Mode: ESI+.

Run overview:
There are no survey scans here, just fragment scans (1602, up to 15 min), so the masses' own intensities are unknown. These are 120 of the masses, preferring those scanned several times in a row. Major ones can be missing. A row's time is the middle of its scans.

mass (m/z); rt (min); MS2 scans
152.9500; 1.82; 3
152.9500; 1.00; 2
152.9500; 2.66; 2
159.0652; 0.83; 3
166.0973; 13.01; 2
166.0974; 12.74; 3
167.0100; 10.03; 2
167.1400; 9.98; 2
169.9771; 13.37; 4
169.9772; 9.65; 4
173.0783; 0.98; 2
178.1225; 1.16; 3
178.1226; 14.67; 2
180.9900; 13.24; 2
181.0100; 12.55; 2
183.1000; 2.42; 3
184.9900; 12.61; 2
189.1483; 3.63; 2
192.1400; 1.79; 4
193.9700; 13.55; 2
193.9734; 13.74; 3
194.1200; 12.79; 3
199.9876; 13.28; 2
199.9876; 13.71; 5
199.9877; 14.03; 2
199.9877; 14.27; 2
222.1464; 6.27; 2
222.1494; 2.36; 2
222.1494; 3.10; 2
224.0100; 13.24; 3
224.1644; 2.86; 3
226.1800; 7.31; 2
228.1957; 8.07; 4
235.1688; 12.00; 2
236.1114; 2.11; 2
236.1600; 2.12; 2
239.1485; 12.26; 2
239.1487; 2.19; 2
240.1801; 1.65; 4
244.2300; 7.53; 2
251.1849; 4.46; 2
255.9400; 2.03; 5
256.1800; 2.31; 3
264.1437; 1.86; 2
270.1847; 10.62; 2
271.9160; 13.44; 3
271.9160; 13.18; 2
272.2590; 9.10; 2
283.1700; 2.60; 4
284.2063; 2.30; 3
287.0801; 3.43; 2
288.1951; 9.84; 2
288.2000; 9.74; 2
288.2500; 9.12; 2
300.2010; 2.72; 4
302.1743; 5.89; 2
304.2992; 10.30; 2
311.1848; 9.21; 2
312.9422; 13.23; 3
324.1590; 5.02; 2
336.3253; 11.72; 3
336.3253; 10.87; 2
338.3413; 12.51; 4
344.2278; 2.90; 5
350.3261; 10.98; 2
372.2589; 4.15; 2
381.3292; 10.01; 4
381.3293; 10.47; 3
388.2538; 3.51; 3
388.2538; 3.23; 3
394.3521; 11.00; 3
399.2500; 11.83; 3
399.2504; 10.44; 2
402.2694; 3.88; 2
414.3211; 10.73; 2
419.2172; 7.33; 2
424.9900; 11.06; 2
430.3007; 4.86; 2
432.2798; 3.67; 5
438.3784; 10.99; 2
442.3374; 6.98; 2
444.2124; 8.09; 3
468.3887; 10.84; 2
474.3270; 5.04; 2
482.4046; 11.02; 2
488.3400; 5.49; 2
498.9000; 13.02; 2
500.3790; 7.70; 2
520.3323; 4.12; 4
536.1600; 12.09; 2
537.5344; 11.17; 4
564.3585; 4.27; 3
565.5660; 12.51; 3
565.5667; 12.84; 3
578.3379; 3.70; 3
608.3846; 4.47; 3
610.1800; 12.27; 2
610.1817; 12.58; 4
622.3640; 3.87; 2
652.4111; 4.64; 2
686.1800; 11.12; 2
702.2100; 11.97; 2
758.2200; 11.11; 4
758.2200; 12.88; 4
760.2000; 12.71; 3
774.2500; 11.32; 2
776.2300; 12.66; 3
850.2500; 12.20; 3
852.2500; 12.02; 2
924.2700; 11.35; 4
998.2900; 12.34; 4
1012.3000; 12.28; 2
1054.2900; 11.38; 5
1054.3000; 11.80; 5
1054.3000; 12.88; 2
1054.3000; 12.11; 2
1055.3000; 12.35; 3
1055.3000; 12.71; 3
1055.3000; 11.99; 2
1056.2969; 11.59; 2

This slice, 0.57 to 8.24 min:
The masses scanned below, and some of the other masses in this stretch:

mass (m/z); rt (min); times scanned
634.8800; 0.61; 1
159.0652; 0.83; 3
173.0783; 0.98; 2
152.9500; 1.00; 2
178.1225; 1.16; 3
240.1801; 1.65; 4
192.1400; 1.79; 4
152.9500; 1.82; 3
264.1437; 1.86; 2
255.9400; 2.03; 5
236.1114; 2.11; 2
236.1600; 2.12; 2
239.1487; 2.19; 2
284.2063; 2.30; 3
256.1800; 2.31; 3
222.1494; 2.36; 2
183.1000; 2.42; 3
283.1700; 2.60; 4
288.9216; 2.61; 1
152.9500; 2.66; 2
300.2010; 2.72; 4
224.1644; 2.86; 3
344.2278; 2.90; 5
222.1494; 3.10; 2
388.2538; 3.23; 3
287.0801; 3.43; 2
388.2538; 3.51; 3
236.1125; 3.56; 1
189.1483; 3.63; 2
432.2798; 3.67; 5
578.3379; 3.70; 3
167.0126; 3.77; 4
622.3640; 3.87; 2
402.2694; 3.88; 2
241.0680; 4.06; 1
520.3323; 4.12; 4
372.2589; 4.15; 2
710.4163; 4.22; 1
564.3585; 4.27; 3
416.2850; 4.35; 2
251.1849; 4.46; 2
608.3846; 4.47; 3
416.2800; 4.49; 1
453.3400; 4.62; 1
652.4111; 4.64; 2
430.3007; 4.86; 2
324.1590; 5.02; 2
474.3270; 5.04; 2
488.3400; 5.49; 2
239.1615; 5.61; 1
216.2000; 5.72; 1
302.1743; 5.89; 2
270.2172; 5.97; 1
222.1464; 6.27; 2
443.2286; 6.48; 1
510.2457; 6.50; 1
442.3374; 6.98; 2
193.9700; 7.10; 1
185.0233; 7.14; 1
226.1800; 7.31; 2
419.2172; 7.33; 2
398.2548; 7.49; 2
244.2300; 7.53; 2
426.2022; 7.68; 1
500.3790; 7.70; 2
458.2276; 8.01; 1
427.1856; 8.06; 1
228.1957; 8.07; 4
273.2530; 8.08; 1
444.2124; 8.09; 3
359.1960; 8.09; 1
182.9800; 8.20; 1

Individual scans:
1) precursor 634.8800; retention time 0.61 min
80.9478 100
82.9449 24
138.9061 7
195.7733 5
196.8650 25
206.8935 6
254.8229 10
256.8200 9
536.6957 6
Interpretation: Reads as salt cluster ion.

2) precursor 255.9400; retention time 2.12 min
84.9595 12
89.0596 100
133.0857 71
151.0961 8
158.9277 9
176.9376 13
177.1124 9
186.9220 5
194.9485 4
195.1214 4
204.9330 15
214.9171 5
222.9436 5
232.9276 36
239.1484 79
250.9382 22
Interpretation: Not annotated.

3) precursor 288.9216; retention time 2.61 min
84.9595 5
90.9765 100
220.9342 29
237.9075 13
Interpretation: Reads as inorganic or metal-containing ion.

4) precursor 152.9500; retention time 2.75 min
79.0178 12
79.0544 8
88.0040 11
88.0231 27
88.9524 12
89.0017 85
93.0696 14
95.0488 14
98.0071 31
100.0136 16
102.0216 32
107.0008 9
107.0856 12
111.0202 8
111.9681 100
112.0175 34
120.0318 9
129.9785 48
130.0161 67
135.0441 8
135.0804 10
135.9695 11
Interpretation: Unassigned.

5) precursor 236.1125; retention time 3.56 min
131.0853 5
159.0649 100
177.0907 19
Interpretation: [M+NH4]+ of C9H14O6; a weak lead is triacetin, CC(=O)OCC(COC(C)=O)OC(C)=O or something close to it.
Candidates for C9H14O6 [M+NH4]+, with the chance of each: 43% triacetin, CC(=O)OCC(COC(C)=O)OC(C)=O | 57% something else
Peak assignments: m/z 159.0649 C7H11O4+ loss of C2H7NO2

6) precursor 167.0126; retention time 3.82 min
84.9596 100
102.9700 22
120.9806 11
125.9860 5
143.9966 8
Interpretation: Likely calcium adduct ion: CaC5H7N2O2+.

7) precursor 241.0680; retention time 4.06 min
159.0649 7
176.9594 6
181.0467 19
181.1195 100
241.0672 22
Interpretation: Best ion formula, uncertain: C9H14NaO6+. Much of the strong signal is not assigned to this ion.

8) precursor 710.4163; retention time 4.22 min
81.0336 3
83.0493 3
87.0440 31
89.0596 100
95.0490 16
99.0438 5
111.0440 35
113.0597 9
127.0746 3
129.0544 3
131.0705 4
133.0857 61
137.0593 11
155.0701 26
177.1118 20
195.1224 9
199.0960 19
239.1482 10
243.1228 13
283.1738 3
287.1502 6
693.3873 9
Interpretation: Ranked ion formulas (unconfirmed): C30H64NO17+ 0.52. If right, neutral C30H60O17, [M+NH4]+. Assuming C30H64NO17+: fragment formulas: 693.3873 C30H61O17+, 243.1228 C12H19O5+, 239.1482 C10H23O6+, 199.0960 C10H15O4+, 195.1224 C8H19O5+, 177.1118 C8H17O4+, 155.0701 C8H11O3+, 137.0593 C8H9O2+, 133.0857 C6H13O3+, 131.0705 C6H11O3+, 113.0597 C6H9O2+, 111.0440 C6H7O2+, 99.0438 C5H7O2+, 95.0490 C6H7O+, 89.0596 C4H9O2+, 87.0440 C4H7O2+.

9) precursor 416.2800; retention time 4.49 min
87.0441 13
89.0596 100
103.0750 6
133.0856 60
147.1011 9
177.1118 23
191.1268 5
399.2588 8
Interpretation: By mass alone: 133.0856 C6H13O3+, 103.0750 C5H11O2+, 89.0596 C4H9O2+, 87.0441 C4H7O2+.

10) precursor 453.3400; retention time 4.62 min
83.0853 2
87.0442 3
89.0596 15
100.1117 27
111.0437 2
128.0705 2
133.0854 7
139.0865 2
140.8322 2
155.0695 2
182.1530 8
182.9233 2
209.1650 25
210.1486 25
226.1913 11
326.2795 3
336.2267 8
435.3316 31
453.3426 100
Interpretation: Best ion formula, uncertain: C24H45N4O4+.
Peak assignments: m/z 83.0853 C6H11+ | m/z 87.0442 C4H7O2+ | m/z 100.1117 C6H14N+ | m/z 111.0437 C6H7O2+ | m/z 128.0705 C6H10NO2+ | m/z 139.0865 C7H11N2O+ | m/z 155.0695 C8H11O3+ | m/z 182.1530 C11H20NO+ | m/z 209.1650 C12H21N2O+ | m/z 210.1486 C12H20NO2+ | m/z 226.1913 C12H24N3O+ | m/z 326.2795 C18H36N3O2+ | m/z 336.2267 C18H30N3O3+ | m/z 435.3316 C24H43N4O3+ loss of H2O | m/z 453.3426 C24H45N4O4+ precursor

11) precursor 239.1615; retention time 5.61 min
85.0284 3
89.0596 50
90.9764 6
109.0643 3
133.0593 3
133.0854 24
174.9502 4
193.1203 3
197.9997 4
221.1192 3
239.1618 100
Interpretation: Ranked ion formulas (unconfirmed): C12H24NaO3+ 0.10. By mass alone: 89.0596 C4H9O2+.

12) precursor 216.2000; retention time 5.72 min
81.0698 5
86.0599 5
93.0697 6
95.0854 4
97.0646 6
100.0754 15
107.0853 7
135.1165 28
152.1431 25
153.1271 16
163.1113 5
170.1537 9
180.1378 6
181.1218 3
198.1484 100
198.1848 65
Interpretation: Unknown.

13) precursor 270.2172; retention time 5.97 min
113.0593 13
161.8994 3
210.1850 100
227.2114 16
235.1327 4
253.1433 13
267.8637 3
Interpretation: Best ion formula, uncertain: C14H28N3O2+.
Peak assignments: m/z 113.0593 C6H9O2+ | m/z 210.1850 C13H24NO+ loss of CH4N2O | m/z 227.2114 C13H27N2O+ loss of HNCO

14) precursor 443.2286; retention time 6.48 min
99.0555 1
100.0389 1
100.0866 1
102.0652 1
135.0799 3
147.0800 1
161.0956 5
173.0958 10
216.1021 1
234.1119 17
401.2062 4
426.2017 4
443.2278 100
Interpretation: Ion C23H31N4O5+, likely [M+H]+ of C23H30N4O5; structure open.
Peak assignments: m/z 100.0389 C4H6NO2+ | m/z 135.0799 C9H11O+ | m/z 147.0800 C10H11O+ | m/z 161.0956 C11H13O+ | m/z 173.0958 C12H13O+ | m/z 216.1021 C13H14NO2+ | m/z 234.1119 C13H16NO3+ | m/z 401.2062 C22H29N2O5+ loss of CH2N2 | m/z 426.2017 C23H28N3O5+ loss of NH3 | m/z 443.2278 C23H31N4O5+ precursor

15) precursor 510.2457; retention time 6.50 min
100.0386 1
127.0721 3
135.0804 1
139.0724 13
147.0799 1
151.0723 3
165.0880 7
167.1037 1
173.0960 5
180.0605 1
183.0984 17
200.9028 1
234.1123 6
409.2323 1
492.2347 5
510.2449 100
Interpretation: Best ion formula, uncertain: C25H32N7O5+.
Candidates for C25H31N7O5 [M+H]+, with the chance of each: 19% CC(C)(c1ccc(OCC(O)CNc2nc(N)nc(N)n2)cc1)c1ccc(OCC2CNC(=O)O2)cc1 (in silico) | 81% something else
Peak assignments: m/z 100.0386 C4H6NO2+ | m/z 135.0804 C9H11O+ | m/z 147.0799 C10H11O+ | m/z 165.0880 C6H9N6+ | m/z 167.1037 C6H11N6+ | m/z 173.0960 C12H13O+ | m/z 183.0984 C6H11N6O+ | m/z 234.1123 C13H16NO3+ | m/z 492.2347 C25H30N7O4+ loss of H2O | m/z 510.2449 C25H32N7O5+ precursor

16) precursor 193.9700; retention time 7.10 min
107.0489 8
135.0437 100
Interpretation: Reads as inorganic or metal-containing ion.

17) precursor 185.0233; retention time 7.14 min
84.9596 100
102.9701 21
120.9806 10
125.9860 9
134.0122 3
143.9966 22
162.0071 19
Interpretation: Likely calcium adduct ion: CaC5H9N2O3+.

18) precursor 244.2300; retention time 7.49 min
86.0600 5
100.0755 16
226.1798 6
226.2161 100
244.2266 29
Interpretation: No annotation.

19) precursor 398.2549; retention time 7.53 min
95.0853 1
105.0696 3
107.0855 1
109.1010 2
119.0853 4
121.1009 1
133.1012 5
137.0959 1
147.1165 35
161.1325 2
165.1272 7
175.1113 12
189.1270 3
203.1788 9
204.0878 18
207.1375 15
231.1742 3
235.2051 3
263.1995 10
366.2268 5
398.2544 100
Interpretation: By mass alone: 165.1272 C11H17O+, 161.1325 C12H17+, 147.1165 C11H15+, 133.1012 C10H13+, 119.0853 C9H11+, 109.1010 C8H13+, 105.0696 C8H9+.

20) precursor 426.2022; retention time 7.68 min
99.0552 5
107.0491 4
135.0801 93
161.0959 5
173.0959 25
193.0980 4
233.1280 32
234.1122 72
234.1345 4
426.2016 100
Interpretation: Ion C23H28N3O5+, likely [M+H]+ of C23H27N3O5; structure open.
Peak assignments: m/z 99.0552 C4H7N2O+ | m/z 107.0491 C7H7O+ | m/z 135.0801 C9H11O+ | m/z 161.0959 C11H13O+ | m/z 173.0959 C12H13O+ | m/z 233.1280 C13H17N2O2+ | m/z 234.1122 C13H16NO3+ | m/z 426.2016 C23H28N3O5+ precursor

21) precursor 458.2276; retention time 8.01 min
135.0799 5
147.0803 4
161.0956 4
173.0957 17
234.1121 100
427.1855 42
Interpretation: Best ion formula, uncertain: C24H32N3O6+.
Peak assignments: m/z 135.0799 C9H11O+ | m/z 173.0957 C12H13O+ | m/z 234.1121 C13H16NO3+ | m/z 427.1855 C23H27N2O6+ loss of CH5N

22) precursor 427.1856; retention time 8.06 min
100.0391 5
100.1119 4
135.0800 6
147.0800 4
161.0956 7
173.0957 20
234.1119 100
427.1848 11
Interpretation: Tentatively CC(C)(c1ccc(OCC2CNC(=O)O2)cc1)c1ccc(OCC2CNC(=O)O2)cc1 (C23H26N2O6, [M+H]+).
Candidates for C23H26N2O6 [M+H]+, with the chance of each: 56% CC(C)(c1ccc(OCC2CNC(=O)O2)cc1)c1ccc(OCC2CNC(=O)O2)cc1 | 44% something else
Peak assignments: m/z 100.0391 C4H6NO2+ | m/z 100.1119 C6H14N+ | m/z 135.0800 C9H11O+ | m/z 161.0956 C11H13O+ | m/z 173.0957 C12H13O+ | m/z 234.1119 C13H16NO3+ | m/z 427.1848 C23H27N2O6+ precursor

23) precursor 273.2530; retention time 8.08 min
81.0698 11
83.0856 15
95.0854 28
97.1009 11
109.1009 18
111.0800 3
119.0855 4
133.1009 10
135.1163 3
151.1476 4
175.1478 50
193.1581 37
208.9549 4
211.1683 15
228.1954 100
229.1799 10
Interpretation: Ranked ion formulas (unconfirmed): C15H33N2O2+ 0.10. Mass differences fit C2H7N to 228.1954. By mass alone: 97.1009 C7H13+, 83.0856 C6H11+.

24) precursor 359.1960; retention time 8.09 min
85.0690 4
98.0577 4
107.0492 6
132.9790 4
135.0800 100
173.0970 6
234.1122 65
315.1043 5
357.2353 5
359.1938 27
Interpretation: Ion C20H27N2O4+, likely [M+H]+ of C20H26N2O4; structure open.
Peak assignments: m/z 107.0492 C7H7O+ | m/z 135.0800 C9H11O+ | m/z 234.1122 C13H16NO3+ | m/z 359.1938 C20H27N2O4+ precursor

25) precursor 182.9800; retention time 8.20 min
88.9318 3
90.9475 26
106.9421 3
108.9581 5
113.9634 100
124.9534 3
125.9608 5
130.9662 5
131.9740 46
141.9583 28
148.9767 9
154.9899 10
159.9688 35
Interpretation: Reads as inorganic or metal-containing ion.

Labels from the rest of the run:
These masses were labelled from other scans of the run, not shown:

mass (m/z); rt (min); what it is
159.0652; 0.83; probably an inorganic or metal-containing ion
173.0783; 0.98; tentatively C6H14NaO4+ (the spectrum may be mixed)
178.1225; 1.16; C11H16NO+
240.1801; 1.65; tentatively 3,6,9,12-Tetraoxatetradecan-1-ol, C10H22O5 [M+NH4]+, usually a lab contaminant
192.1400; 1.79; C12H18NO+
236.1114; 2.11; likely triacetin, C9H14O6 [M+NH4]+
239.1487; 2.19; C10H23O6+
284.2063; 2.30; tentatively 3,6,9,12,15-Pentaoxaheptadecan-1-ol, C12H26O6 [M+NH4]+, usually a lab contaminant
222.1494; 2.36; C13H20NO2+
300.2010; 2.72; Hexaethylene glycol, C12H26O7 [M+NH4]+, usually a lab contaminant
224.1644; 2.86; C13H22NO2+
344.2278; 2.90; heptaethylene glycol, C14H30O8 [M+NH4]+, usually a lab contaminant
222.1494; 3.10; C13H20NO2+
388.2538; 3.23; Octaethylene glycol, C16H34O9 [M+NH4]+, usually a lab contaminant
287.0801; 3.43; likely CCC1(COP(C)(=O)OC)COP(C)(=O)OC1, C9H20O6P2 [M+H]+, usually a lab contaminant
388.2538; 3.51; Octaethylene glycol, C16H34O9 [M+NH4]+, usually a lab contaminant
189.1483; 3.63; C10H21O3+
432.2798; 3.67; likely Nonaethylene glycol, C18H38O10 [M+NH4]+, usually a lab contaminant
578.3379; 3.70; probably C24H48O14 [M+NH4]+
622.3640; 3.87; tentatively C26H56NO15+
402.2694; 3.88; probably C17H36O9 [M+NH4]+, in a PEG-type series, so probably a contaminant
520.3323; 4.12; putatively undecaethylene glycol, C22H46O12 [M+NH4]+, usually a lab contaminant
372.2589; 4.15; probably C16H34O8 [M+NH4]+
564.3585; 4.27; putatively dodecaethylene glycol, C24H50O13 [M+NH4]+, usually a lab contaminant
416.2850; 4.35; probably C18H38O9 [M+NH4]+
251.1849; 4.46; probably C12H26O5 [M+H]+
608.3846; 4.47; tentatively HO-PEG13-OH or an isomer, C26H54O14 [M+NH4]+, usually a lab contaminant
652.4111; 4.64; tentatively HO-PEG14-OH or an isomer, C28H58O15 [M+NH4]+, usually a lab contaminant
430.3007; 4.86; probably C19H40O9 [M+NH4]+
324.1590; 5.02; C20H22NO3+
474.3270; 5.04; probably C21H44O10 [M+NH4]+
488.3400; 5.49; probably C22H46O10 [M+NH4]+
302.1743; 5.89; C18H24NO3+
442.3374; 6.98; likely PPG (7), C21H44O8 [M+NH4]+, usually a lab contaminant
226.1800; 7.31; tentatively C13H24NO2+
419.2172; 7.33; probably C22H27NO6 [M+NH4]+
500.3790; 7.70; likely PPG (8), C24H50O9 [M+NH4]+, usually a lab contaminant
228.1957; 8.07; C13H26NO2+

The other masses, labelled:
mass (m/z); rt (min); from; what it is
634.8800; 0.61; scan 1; probably a salt cluster ion
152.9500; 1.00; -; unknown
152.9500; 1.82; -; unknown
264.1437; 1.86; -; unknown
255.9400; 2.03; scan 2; unknown
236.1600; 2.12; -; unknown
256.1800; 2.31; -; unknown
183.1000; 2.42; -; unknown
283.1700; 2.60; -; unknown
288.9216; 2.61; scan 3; probably an inorganic or metal-containing ion
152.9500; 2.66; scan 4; unknown
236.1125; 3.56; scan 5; tentatively triacetin or an isomer, C9H14O6 [M+NH4]+
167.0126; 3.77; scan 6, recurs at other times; probably a calcium adduct ion (perhaps background, or a peak's tail)
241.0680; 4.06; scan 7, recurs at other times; tentatively C9H14NaO6+ (the spectrum may be mixed) (perhaps background, or a peak's tail)
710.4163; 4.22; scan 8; unknown
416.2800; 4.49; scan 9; unknown
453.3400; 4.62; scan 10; tentatively C24H45N4O4+
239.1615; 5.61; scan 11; unknown
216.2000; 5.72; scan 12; unknown
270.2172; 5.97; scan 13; tentatively C14H28N3O2+
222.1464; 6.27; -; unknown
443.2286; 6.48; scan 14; probably C23H30N4O5 [M+H]+
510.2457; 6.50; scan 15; tentatively C25H32N7O5+
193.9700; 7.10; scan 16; probably an inorganic or metal-containing ion
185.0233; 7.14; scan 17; probably a calcium adduct ion
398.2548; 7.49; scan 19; unknown
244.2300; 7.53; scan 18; unknown
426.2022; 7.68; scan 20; probably C23H27N3O5 [M+H]+
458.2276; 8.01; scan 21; tentatively C24H32N3O6+
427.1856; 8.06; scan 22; tentatively CC(C)(c1ccc(OCC2CNC(=O)O2)cc1)c1ccc(OCC2CNC(=O)O2)cc1, C23H26N2O6 [M+H]+, usually a lab contaminant
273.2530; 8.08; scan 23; unknown
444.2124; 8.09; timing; probably [M+NH4]+ of the molecule that gives 427.1856 (C23H26N2O6), usually a lab contaminant
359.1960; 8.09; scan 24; probably C20H26N2O4 [M+H]+
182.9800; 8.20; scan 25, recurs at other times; probably an inorganic or metal-containing ion (perhaps background, or a peak's tail)

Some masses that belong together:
- At 8.06 min, 2 masses probably come from one molecule, tentatively CC(C)(c1ccc(OCC2CNC(=O)O2)cc1)c1ccc(OCC2CNC(=O)O2)cc1 (C23H26N2O6), usually a lab contaminant: 427.1856 [M+H]+ and 444.2124 [M+NH4]+.